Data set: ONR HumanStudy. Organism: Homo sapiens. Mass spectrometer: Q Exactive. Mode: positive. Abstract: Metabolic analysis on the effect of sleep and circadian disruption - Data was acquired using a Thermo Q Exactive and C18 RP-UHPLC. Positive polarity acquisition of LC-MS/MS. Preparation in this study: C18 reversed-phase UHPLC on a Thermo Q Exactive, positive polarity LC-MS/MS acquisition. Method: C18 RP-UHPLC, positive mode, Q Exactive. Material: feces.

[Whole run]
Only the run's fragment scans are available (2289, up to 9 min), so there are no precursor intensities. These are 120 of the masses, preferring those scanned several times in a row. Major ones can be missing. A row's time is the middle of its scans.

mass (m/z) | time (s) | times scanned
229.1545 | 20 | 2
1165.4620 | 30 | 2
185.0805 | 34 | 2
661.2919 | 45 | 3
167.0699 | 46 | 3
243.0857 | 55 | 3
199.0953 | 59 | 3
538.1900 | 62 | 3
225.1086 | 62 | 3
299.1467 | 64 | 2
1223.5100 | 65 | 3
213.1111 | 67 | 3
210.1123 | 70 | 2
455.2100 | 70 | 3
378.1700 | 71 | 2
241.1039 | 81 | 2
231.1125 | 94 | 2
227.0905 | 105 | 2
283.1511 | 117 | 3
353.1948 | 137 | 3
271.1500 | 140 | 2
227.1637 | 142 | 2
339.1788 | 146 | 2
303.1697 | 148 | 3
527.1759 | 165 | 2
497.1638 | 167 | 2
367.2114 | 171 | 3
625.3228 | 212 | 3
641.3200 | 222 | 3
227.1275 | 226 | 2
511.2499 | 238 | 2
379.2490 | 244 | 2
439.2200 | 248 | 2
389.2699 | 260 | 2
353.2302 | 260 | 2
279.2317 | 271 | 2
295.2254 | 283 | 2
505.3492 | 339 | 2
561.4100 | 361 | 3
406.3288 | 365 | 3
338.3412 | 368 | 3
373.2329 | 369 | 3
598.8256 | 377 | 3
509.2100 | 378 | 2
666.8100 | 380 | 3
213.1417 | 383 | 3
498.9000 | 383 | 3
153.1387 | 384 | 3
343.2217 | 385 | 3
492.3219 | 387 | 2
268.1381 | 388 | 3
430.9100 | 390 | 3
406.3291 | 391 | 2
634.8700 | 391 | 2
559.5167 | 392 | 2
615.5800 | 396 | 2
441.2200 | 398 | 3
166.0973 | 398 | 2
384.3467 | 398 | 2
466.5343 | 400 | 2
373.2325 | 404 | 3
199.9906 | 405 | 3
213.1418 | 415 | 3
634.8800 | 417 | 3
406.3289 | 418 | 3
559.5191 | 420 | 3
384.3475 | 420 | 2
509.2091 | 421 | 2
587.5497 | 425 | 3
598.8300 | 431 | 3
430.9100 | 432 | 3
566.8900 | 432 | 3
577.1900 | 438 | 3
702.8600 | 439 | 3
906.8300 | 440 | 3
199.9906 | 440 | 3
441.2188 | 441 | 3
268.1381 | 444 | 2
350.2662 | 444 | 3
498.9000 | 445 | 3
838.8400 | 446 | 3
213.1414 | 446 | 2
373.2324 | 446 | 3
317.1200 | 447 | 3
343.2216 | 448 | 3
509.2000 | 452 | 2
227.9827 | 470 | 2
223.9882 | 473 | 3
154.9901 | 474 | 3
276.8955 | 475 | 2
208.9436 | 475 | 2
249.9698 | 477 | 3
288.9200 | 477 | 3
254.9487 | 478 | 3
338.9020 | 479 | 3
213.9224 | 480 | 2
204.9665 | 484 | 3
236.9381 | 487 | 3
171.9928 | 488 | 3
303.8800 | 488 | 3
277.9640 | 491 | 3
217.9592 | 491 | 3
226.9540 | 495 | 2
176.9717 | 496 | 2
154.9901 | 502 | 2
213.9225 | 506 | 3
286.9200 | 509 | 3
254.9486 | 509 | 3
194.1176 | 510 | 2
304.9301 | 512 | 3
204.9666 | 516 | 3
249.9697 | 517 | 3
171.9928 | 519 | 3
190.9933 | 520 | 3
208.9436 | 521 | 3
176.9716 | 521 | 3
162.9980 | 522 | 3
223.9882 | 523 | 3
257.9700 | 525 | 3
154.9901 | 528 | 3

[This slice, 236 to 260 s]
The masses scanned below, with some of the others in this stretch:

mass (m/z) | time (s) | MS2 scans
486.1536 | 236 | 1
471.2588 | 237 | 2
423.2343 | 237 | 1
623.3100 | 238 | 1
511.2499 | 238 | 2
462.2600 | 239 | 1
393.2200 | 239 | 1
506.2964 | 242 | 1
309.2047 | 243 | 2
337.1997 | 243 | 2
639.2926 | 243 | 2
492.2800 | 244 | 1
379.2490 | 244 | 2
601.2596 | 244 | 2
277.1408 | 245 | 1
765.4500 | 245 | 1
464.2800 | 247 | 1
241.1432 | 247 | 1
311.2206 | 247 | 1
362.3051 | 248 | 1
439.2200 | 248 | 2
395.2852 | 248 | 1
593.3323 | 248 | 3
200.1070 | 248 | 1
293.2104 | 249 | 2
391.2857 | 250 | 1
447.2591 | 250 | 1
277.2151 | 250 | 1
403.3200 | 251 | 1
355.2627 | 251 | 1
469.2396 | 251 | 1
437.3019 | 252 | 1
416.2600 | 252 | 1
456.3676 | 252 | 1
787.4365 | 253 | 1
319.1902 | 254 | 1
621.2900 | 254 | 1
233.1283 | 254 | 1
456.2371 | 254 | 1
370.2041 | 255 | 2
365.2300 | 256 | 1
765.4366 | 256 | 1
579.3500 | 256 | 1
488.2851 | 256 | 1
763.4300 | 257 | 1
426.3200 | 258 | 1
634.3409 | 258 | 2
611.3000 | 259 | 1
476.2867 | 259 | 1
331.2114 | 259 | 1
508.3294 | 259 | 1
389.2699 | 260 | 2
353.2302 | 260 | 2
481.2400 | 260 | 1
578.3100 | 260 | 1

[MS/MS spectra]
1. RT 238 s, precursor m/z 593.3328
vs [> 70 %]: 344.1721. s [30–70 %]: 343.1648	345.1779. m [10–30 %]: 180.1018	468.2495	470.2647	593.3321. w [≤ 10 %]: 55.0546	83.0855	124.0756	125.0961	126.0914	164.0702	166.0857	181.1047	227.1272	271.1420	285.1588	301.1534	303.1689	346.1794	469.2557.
C33H45N4O6+; most likely C33H44N4O6 as [M+H]+. No structure assigned.
Fragment ions:
- m/z 126.0914 C7H12NO+
- m/z 166.0857 C9H12NO2+
- m/z 180.1018 C10H14NO2+
- m/z 285.1588 C17H21N2O2+
- m/z 301.1534 C17H21N2O3+
- m/z 303.1689 C17H23N2O3+
- m/z 343.1648 C19H23N2O4+
- m/z 344.1721 C19H24N2O4+•
- m/z 468.2495 C26H34N3O5+
- m/z 469.2557 C28H37O6+
- m/z 470.2647 C26H36N3O5+
- m/z 593.3321 precursor
Structure candidates for C33H44N4O6 [M+H]+, most likely first:
- CCC1=C(C)C(Cc2[nH]c(C=C3N=C(CC4NC(=O)C(C)C4CC)C(C)=C3CCC(=O)O)c(CCC(=O)O)c2C)NC1=O (in silico): 0.16
- none of these: 0.84

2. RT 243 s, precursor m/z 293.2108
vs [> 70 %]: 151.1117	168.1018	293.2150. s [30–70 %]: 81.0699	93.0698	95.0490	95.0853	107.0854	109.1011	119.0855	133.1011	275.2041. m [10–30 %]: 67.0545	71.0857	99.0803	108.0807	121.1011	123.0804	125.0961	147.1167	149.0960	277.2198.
Fragments with one fitting formula: 147.1167 C11H15+, 133.1011 C10H13+, 121.1011 C9H13+, 119.0855 C9H11+, 109.1011 C8H13+, 107.0854 C8H11+, 95.0853 C7H11+, 93.0698 C7H9+, 81.0699 C6H9+, 71.0857 C5H11+, 67.0545 C5H7+.

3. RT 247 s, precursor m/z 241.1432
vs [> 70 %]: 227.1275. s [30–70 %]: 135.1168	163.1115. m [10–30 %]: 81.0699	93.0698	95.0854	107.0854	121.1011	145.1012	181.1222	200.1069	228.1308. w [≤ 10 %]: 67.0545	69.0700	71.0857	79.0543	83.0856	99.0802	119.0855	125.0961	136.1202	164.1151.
C13H21O4+; most likely C13H20O4 as [M+H]+. No structure assigned.
Fragment ions:
- m/z 67.0545 C5H7+
- m/z 69.0700 C5H9+
- m/z 71.0857 C5H11+
- m/z 79.0543 C6H7+
- m/z 81.0699 C6H9+
- m/z 83.0856 C6H11+
- m/z 93.0698 C7H9+
- m/z 95.0854 C7H11+
- m/z 99.0802 C6H11O+
- m/z 107.0854 C8H11+
- m/z 119.0855 C9H11+
- m/z 121.1011 C9H13+
- m/z 135.1168 C10H15+
- m/z 145.1012 C11H13+
- m/z 163.1115 C11H15O+ loss of C2H6O3
- m/z 181.1222 C11H17O2+ loss of C2H4O2
- m/z 227.1275 C12H19O4+ loss of CH2

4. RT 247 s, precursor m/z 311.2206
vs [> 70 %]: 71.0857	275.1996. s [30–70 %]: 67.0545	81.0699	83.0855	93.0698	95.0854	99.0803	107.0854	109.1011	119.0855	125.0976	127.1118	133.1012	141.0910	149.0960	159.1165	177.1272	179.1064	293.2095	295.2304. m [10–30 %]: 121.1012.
Composition C18H31O4+; not identified further.
Fragment ions:
- m/z 67.0545 C5H7+
- m/z 71.0857 C5H11+
- m/z 81.0699 C6H9+
- m/z 83.0855 C6H11+
- m/z 93.0698 C7H9+
- m/z 95.0854 C7H11+
- m/z 99.0803 C6H11O+
- m/z 107.0854 C8H11+
- m/z 109.1011 C8H13+
- m/z 119.0855 C9H11+
- m/z 121.1012 C9H13+
- m/z 127.1118 C8H15O+
- m/z 133.1012 C10H13+
- m/z 141.0910 C8H13O2+
- m/z 149.0960 C10H13O+
- m/z 159.1165 C12H15+
- m/z 177.1272 C12H17O+
- m/z 179.1064 C11H15O2+
- m/z 275.1996 C18H27O2+ loss of 2 H2O
- m/z 293.2095 C18H29O3+ loss of H2O

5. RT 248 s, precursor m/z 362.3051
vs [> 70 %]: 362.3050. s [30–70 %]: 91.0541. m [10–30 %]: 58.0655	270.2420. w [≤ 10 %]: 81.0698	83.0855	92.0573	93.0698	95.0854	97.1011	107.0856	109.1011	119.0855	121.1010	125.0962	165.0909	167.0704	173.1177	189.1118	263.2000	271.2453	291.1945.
[M]+ of C23H40NO2; a weak lead is C[N+](C)(CCCCCCCCCCCCCC(=O)O)Cc1ccccc1 or something close to it.
Fragment ions:
- m/z 58.0655 C3H8N+
- m/z 81.0698 C6H9+
- m/z 83.0855 C6H11+
- m/z 91.0541 C7H7+
- m/z 93.0698 C7H9+
- m/z 95.0854 C7H11+
- m/z 97.1011 C7H13+
- m/z 107.0856 C8H11+
- m/z 109.1011 C8H13+
- m/z 119.0855 C9H11+
- m/z 121.1010 C9H13+
- m/z 165.0909 C10H13O2+
- m/z 263.2000 C17H27O2+ loss of C6H13N
- m/z 270.2420 C16H32NO2+ loss of C7H8
- m/z 362.3050 precursor

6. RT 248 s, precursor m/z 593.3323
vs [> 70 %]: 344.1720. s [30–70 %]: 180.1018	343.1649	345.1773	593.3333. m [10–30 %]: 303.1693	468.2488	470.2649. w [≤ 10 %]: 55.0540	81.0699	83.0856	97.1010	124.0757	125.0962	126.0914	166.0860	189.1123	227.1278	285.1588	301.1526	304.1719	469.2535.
Ion formula probably C33H45N4O6+.
Fragment ions:
- m/z 55.0540 C4H7+
- m/z 83.0856 C6H11+
- m/z 97.1010 C7H13+
- m/z 124.0757 C7H10NO+
- m/z 126.0914 C7H12NO+
- m/z 166.0860 C9H12NO2+
- m/z 180.1018 C10H14NO2+
- m/z 285.1588 C17H21N2O2+
- m/z 303.1693 C17H23N2O3+
- m/z 343.1649 C19H23N2O4+
- m/z 344.1720 C19H24N2O4+•
- m/z 468.2488 C26H34N3O5+
- m/z 470.2649 C26H36N3O5+
- m/z 593.3333 precursor
Structure candidates for C33H44N4O6 [M+H]+, most likely first:
- CCC1=C(C)C(Cc2[nH]c(C=C3N=C(CC4NC(=O)C(C)C4CC)C(C)=C3CCC(=O)O)c(CCC(=O)O)c2C)NC1=O (in silico): 0.16
- none of these: 0.84

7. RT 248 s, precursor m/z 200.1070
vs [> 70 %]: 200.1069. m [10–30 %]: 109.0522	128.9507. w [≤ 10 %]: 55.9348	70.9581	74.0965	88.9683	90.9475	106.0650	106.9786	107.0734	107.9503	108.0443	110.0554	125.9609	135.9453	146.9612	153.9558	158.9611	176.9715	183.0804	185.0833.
Ion formula probably C13H14NO+. This spectrum alone may not be enough to confirm it.

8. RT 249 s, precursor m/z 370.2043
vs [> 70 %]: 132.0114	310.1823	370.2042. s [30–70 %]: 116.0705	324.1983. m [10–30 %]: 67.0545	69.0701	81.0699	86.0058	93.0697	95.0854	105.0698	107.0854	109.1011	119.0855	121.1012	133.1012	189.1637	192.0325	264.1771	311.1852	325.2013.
C19H32NO4S+; most likely C19H31NO4S as [M+H]+. No structure assigned. Likely class: Carboxylic acids and derivatives.
Fragment ions:
- m/z 67.0545 C5H7+
- m/z 69.0701 C5H9+
- m/z 81.0699 C6H9+
- m/z 86.0058 C3H4NS+
- m/z 93.0697 C7H9+
- m/z 95.0854 C7H11+
- m/z 105.0698 C8H9+
- m/z 107.0854 C8H11+
- m/z 109.1011 C8H13+
- m/z 116.0705 C5H10NO2+
- m/z 119.0855 C9H11+
- m/z 121.1012 C9H13+
- m/z 132.0114 C4H6NO2S+
- m/z 133.1012 C10H13+
- m/z 189.1637 C14H21+
- m/z 192.0325 C6H10NO4S+
- m/z 264.1771 C16H26NS+
- m/z 310.1823 C17H28NO2S+ loss of C2H4O2
- m/z 324.1983 C18H30NO2S+ loss of CH2O2
- m/z 370.2042 precursor

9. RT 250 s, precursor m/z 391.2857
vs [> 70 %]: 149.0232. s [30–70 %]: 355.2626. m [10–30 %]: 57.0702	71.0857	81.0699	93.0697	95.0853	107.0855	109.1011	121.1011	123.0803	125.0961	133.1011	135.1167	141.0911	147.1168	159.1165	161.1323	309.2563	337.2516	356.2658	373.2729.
Ion formula probably C24H39O4+.
Fragment ions:
- m/z 57.0702 C4H9+
- m/z 71.0857 C5H11+
- m/z 81.0699 C6H9+
- m/z 93.0697 C7H9+
- m/z 95.0853 C7H11+
- m/z 107.0855 C8H11+
- m/z 109.1011 C8H13+
- m/z 121.1011 C9H13+
- m/z 133.1011 C10H13+
- m/z 135.1167 C10H15+
- m/z 141.0911 C8H13O2+
- m/z 147.1168 C11H15+
- m/z 149.0232 C8H5O3+
- m/z 159.1165 C12H15+
- m/z 161.1323 C12H17+
- m/z 309.2563 C23H33+
- m/z 337.2516 C24H33O+ loss of 3 H2O
- m/z 355.2626 C24H35O2+ loss of 2 H2O
- m/z 373.2729 C24H37O3+ loss of H2O

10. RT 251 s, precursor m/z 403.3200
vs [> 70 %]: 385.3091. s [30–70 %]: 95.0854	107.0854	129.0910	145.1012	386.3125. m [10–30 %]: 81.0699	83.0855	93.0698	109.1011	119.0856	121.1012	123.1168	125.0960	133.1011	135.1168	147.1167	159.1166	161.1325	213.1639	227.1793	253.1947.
Composition C26H43O3+; not identified further. Likely class: Steroids and steroid derivatives.
Fragment ions:
- m/z 81.0699 C6H9+
- m/z 83.0855 C6H11+
- m/z 93.0698 C7H9+
- m/z 95.0854 C7H11+
- m/z 107.0854 C8H11+
- m/z 109.1011 C8H13+
- m/z 119.0856 C9H11+
- m/z 121.1012 C9H13+
- m/z 123.1168 C9H15+
- m/z 129.0910 C7H13O2+
- m/z 133.1011 C10H13+
- m/z 135.1168 C10H15+
- m/z 145.1012 C11H13+
- m/z 147.1167 C11H15+
- m/z 159.1166 C12H15+
- m/z 161.1325 C12H17+
- m/z 213.1639 C16H21+
- m/z 227.1793 C17H23+
- m/z 385.3091 C26H41O2+ loss of H2O

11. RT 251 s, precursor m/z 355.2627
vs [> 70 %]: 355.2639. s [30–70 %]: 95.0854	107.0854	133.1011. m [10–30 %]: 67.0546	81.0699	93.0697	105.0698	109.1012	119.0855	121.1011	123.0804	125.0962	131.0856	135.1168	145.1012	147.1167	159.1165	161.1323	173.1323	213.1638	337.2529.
Composition C24H35O2+; not identified further. Likely class: Steroids and steroid derivatives.
Fragment ions:
- m/z 67.0546 C5H7+
- m/z 81.0699 C6H9+
- m/z 93.0697 C7H9+
- m/z 95.0854 C7H11+
- m/z 105.0698 C8H9+
- m/z 107.0854 C8H11+
- m/z 109.1012 C8H13+
- m/z 119.0855 C9H11+
- m/z 121.1011 C9H13+
- m/z 131.0856 C10H11+
- m/z 133.1011 C10H13+
- m/z 135.1168 C10H15+
- m/z 145.1012 C11H13+
- m/z 147.1167 C11H15+
- m/z 159.1165 C12H15+
- m/z 161.1323 C12H17+
- m/z 173.1323 C13H17+
- m/z 213.1638 C16H21+
- m/z 337.2529 C24H33O+ loss of H2O
- m/z 355.2639 precursor

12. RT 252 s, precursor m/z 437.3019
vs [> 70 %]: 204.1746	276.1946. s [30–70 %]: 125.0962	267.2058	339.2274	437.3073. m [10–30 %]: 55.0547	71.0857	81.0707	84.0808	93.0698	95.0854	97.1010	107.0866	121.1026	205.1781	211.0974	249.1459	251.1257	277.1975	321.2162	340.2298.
Fragments with one fitting formula: 97.1010 C7H13+, 95.0854 C7H11+, 93.0698 C7H9+, 84.0808 C5H10N+, 81.0707 C6H9+, 71.0857 C5H11+, 55.0547 C4H7+. Often a marker: 84.0808 (lysine or pipecolate immonium); isomers are possible. Ranked ion formulas (unconfirmed): C24H41N2O5+ 0.48.

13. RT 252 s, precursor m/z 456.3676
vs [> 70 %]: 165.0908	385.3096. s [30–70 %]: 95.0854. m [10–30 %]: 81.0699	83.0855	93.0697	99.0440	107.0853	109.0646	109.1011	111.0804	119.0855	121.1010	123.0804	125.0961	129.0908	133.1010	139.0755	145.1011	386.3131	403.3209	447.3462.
Likely CC(CCC(O)CCO)C1CCC2C3C(O)CC4CC(O)CCC4(C)C3CC(O)C12C or a close isomer (C26H46O5, [M+NH4]+).
Fragment ions:
- m/z 81.0699 C6H9+
- m/z 83.0855 C6H11+
- m/z 93.0697 C7H9+
- m/z 95.0854 C7H11+
- m/z 99.0440 C5H7O2+
- m/z 107.0853 C8H11+
- m/z 109.0646 C7H9O+
- m/z 109.1011 C8H13+
- m/z 111.0804 C7H11O+
- m/z 119.0855 C9H11+
- m/z 121.1010 C9H13+
- m/z 129.0908 C7H13O2+
- m/z 133.1010 C10H13+
- m/z 139.0755 C8H11O2+
- m/z 145.1011 C11H13+
- m/z 165.0908 C10H13O2+
- m/z 385.3096 C26H41O2+
- m/z 403.3209 C26H43O3+ loss of 2 H2O + NH3

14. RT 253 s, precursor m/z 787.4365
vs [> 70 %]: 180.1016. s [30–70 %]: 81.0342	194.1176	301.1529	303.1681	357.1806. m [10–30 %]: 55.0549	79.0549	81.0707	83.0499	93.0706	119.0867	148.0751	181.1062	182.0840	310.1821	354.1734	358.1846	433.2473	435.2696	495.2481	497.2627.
Fragments with one fitting formula: 93.0706 C7H9+, 83.0499 C5H7O+, 81.0707 C6H9+, 81.0342 C5H5O+, 79.0549 C6H7+, 55.0549 C4H7+.

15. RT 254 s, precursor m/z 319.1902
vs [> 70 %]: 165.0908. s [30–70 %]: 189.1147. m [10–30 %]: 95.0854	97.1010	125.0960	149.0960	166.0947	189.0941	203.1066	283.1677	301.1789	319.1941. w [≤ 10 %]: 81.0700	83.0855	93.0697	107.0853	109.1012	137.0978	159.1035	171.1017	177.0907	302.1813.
Composition C19H27O4+; not identified further.
Fragment ions:
- m/z 81.0700 C6H9+
- m/z 83.0855 C6H11+
- m/z 93.0697 C7H9+
- m/z 95.0854 C7H11+
- m/z 97.1010 C7H13+
- m/z 107.0853 C8H11+
- m/z 109.1012 C8H13+
- m/z 149.0960 C10H13O+
- m/z 165.0908 C10H13O2+
- m/z 171.1017 C9H15O3+
- m/z 177.0907 C11H13O2+
- m/z 203.1066 C13H15O2+
- m/z 283.1677 C19H23O2+ loss of 2 H2O
- m/z 301.1789 C19H25O3+ loss of H2O

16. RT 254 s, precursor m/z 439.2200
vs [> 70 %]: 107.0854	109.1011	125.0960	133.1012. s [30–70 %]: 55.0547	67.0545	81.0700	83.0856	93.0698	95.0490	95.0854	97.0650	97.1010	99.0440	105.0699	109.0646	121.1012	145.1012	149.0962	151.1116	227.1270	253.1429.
Fragments with one fitting formula: 145.1012 C11H13+, 133.1012 C10H13+, 121.1012 C9H13+, 109.1011 C8H13+, 107.0854 C8H11+, 105.0699 C8H9+, 97.1010 C7H13+, 95.0854 C7H11+, 93.0698 C7H9+, 83.0856 C6H11+, 81.0700 C6H9+, 67.0545 C5H7+, 55.0547 C4H7+.

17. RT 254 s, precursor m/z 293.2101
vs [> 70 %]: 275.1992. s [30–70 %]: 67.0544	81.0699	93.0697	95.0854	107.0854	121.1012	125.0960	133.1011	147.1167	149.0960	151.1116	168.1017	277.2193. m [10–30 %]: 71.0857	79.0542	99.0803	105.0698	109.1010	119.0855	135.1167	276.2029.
Losses from the precursor: H2O to 275.1992. Fragments with one fitting formula: 147.1167 C11H15+, 135.1167 C10H15+, 133.1011 C10H13+, 121.1012 C9H13+, 119.0855 C9H11+, 109.1010 C8H13+, 107.0854 C8H11+, 105.0698 C8H9+, 95.0854 C7H11+, 93.0697 C7H9+, 81.0699 C6H9+, 79.0542 C6H7+, 71.0857 C5H11+, 67.0544 C5H7+.

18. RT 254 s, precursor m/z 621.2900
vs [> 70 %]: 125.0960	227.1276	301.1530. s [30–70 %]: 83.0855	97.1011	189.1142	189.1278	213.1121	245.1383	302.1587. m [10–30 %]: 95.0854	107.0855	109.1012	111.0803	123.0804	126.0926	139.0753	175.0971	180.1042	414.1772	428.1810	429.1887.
Fragments with one fitting formula: 109.1012 C8H13+, 107.0855 C8H11+, 97.1011 C7H13+, 95.0854 C7H11+, 83.0855 C6H11+.

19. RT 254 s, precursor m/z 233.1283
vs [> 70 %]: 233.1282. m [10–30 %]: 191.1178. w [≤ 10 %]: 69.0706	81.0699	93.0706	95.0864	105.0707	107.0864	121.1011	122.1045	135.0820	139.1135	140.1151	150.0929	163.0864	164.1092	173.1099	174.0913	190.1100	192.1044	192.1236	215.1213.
Composition C13H17N2O2+; not identified further.
Fragment ions:
- m/z 69.0706 C5H9+
- m/z 81.0699 C6H9+
- m/z 93.0706 C7H9+
- m/z 95.0864 C7H11+
- m/z 105.0707 C8H9+
- m/z 107.0864 C8H11+
- m/z 121.1011 C9H13+
- m/z 163.0864 C9H11N2O+ loss of C4H6O
- m/z 174.0913 C11H12NO+ loss of C2H5NO
- m/z 190.1100 C11H14N2O+•
- m/z 191.1178 C11H15N2O+ loss of C2H2O
- m/z 233.1282 precursor

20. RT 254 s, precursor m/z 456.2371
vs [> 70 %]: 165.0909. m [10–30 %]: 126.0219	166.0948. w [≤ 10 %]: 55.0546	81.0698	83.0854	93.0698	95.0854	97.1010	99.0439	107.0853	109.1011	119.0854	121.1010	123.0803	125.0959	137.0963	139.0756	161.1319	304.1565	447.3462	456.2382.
Fragments with one fitting formula: 95.0854 C7H11+, 93.0698 C7H9+, 83.0854 C6H11+, 81.0698 C6H9+.

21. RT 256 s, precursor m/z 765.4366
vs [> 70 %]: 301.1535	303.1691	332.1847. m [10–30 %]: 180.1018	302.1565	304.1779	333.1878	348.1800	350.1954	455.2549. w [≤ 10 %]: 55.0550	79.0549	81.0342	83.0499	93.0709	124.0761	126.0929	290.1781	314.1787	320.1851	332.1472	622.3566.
Fragments with one fitting formula: 124.0761 C7H10NO+, 83.0499 C5H7O+, 81.0342 C5H5O+, 79.0549 C6H7+.

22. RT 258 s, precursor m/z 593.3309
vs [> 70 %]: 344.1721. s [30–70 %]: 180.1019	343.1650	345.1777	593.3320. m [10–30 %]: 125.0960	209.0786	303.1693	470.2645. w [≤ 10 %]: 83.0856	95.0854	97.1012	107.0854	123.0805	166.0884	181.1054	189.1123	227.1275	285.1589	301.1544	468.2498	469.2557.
Tentatively Urobilinogen, CCC1=C(C)C(Cc2[nH]c(Cc3[nH]c(CC4NC(=O)C(C)=C4CC)c(C)c3CCC(=O)O)c(CCC(=O)O)c2C)NC1=O (C33H44N4O6, [M+H]+).
Fragment ions:
- m/z 83.0856 C6H11+
- m/z 95.0854 C7H11+
- m/z 97.1012 C7H13+
- m/z 107.0854 C8H11+
- m/z 180.1019 C10H14NO2+
- m/z 209.0786 C9H11N3O3+•
- m/z 285.1589 C17H21N2O2+
- m/z 301.1544 C17H21N2O3+
- m/z 303.1693 C17H23N2O3+
- m/z 343.1650 C19H23N2O4+
- m/z 344.1721 C19H24N2O4+•
- m/z 468.2498 C26H34N3O5+
- m/z 469.2557 C28H37O6+
- m/z 470.2645 C26H36N3O5+
- m/z 593.3320 precursor
Structure candidates for C33H44N4O6 [M+H]+, most likely first:
- Urobilinogen, CCC1=C(C)C(Cc2[nH]c(Cc3[nH]c(CC4NC(=O)C(C)=C4CC)c(C)c3CCC(=O)O)c(CCC(=O)O)c2C)NC1=O: 0.55
- CCC=C(C)C(Cc1[nH]c(C=C2N=C(CC3NC(=O)C(C)=C3CC)C(C)=C2CCC(=O)O)c(CCC(=O)O)c1C)NC=O: 0.05
- none of these: 0.40

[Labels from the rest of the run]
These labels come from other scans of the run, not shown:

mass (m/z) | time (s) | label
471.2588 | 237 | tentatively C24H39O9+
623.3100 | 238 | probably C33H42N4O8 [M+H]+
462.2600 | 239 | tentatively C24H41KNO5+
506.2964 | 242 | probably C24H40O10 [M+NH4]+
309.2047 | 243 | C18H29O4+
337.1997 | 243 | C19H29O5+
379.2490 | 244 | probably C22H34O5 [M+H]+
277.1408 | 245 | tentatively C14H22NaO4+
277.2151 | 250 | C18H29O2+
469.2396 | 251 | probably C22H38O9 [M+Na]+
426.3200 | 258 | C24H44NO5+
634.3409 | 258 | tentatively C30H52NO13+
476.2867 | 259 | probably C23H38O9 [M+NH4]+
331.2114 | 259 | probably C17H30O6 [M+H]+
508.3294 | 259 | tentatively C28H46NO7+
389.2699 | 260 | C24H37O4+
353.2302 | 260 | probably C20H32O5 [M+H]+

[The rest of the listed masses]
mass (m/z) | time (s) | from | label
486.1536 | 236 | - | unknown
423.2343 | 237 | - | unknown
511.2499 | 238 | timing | probably [M+Na]+ of the molecule that gives 506.2964 (C24H40O10)
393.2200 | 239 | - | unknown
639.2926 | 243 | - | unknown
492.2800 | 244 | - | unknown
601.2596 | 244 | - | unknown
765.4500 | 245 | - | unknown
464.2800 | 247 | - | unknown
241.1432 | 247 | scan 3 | probably C13H20O4 [M+H]+
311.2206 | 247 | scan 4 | C18H31O4+
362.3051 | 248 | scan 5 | tentatively C[N+](C)(CCCCCCCCCCCCCC(=O)O)Cc1ccccc1 or an isomer, C23H40NO2 [M]+
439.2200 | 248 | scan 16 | unknown
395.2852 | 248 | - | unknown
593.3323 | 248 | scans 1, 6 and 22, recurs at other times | tentatively Urobilinogen, C33H44N4O6 [M+H]+ (perhaps background, or a peak's tail)
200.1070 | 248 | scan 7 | tentatively C13H14NO+
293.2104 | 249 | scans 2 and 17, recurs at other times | unknown (perhaps background, or a peak's tail)
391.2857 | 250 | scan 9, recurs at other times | tentatively C24H39O4+ (perhaps background, or a peak's tail)
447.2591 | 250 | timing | probably [M+H]+ of the molecule that gives 469.2396 (C22H38O9)
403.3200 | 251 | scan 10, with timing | probably [M+H-2H2O]+ of the molecule that gives 456.3676 (C26H46O5)
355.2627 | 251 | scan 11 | C24H35O2+
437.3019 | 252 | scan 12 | unknown
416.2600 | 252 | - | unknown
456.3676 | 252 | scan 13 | likely CC(CCC(O)CCO)C1CCC2C3C(O)CC4CC(O)CCC4(C)C3CC(O)C12C or an isomer, C26H46O5 [M+NH4]+
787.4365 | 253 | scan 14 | unknown
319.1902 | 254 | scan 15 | C19H27O4+
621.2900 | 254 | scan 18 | unknown
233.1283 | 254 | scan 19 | C13H17N2O2+
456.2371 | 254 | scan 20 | unknown
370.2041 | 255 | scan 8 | probably C19H31NO4S [M+H]+
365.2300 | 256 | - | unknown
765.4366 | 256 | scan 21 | unknown
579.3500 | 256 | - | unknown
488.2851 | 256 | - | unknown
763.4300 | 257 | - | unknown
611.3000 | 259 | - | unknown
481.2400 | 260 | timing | probably [M+Na]+ of the molecule that gives 476.2867 (C23H38O9)
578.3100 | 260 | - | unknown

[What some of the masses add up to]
- At 242 s, 2 masses probably come from one molecule, C24H40O10: 506.2964 [M+NH4]+ and 511.2499 [M+Na]+.
- At 251 s, 2 masses probably come from one molecule, C22H38O9: 469.2396 [M+Na]+ and 447.2591 [M+H]+.
- At 252 s, 2 masses probably come from one molecule, likely CC(CCC(O)CCO)C1CCC2C3C(O)CC4CC(O)CCC4(C)C3CC(O)C12C or an isomer (C26H46O5): 456.3676 [M+NH4]+ and 403.3200 [M+H-2H2O]+.
- At 259 s, 2 masses probably come from one molecule, C23H38O9: 476.2867 [M+NH4]+ and 481.2400 [M+Na]+.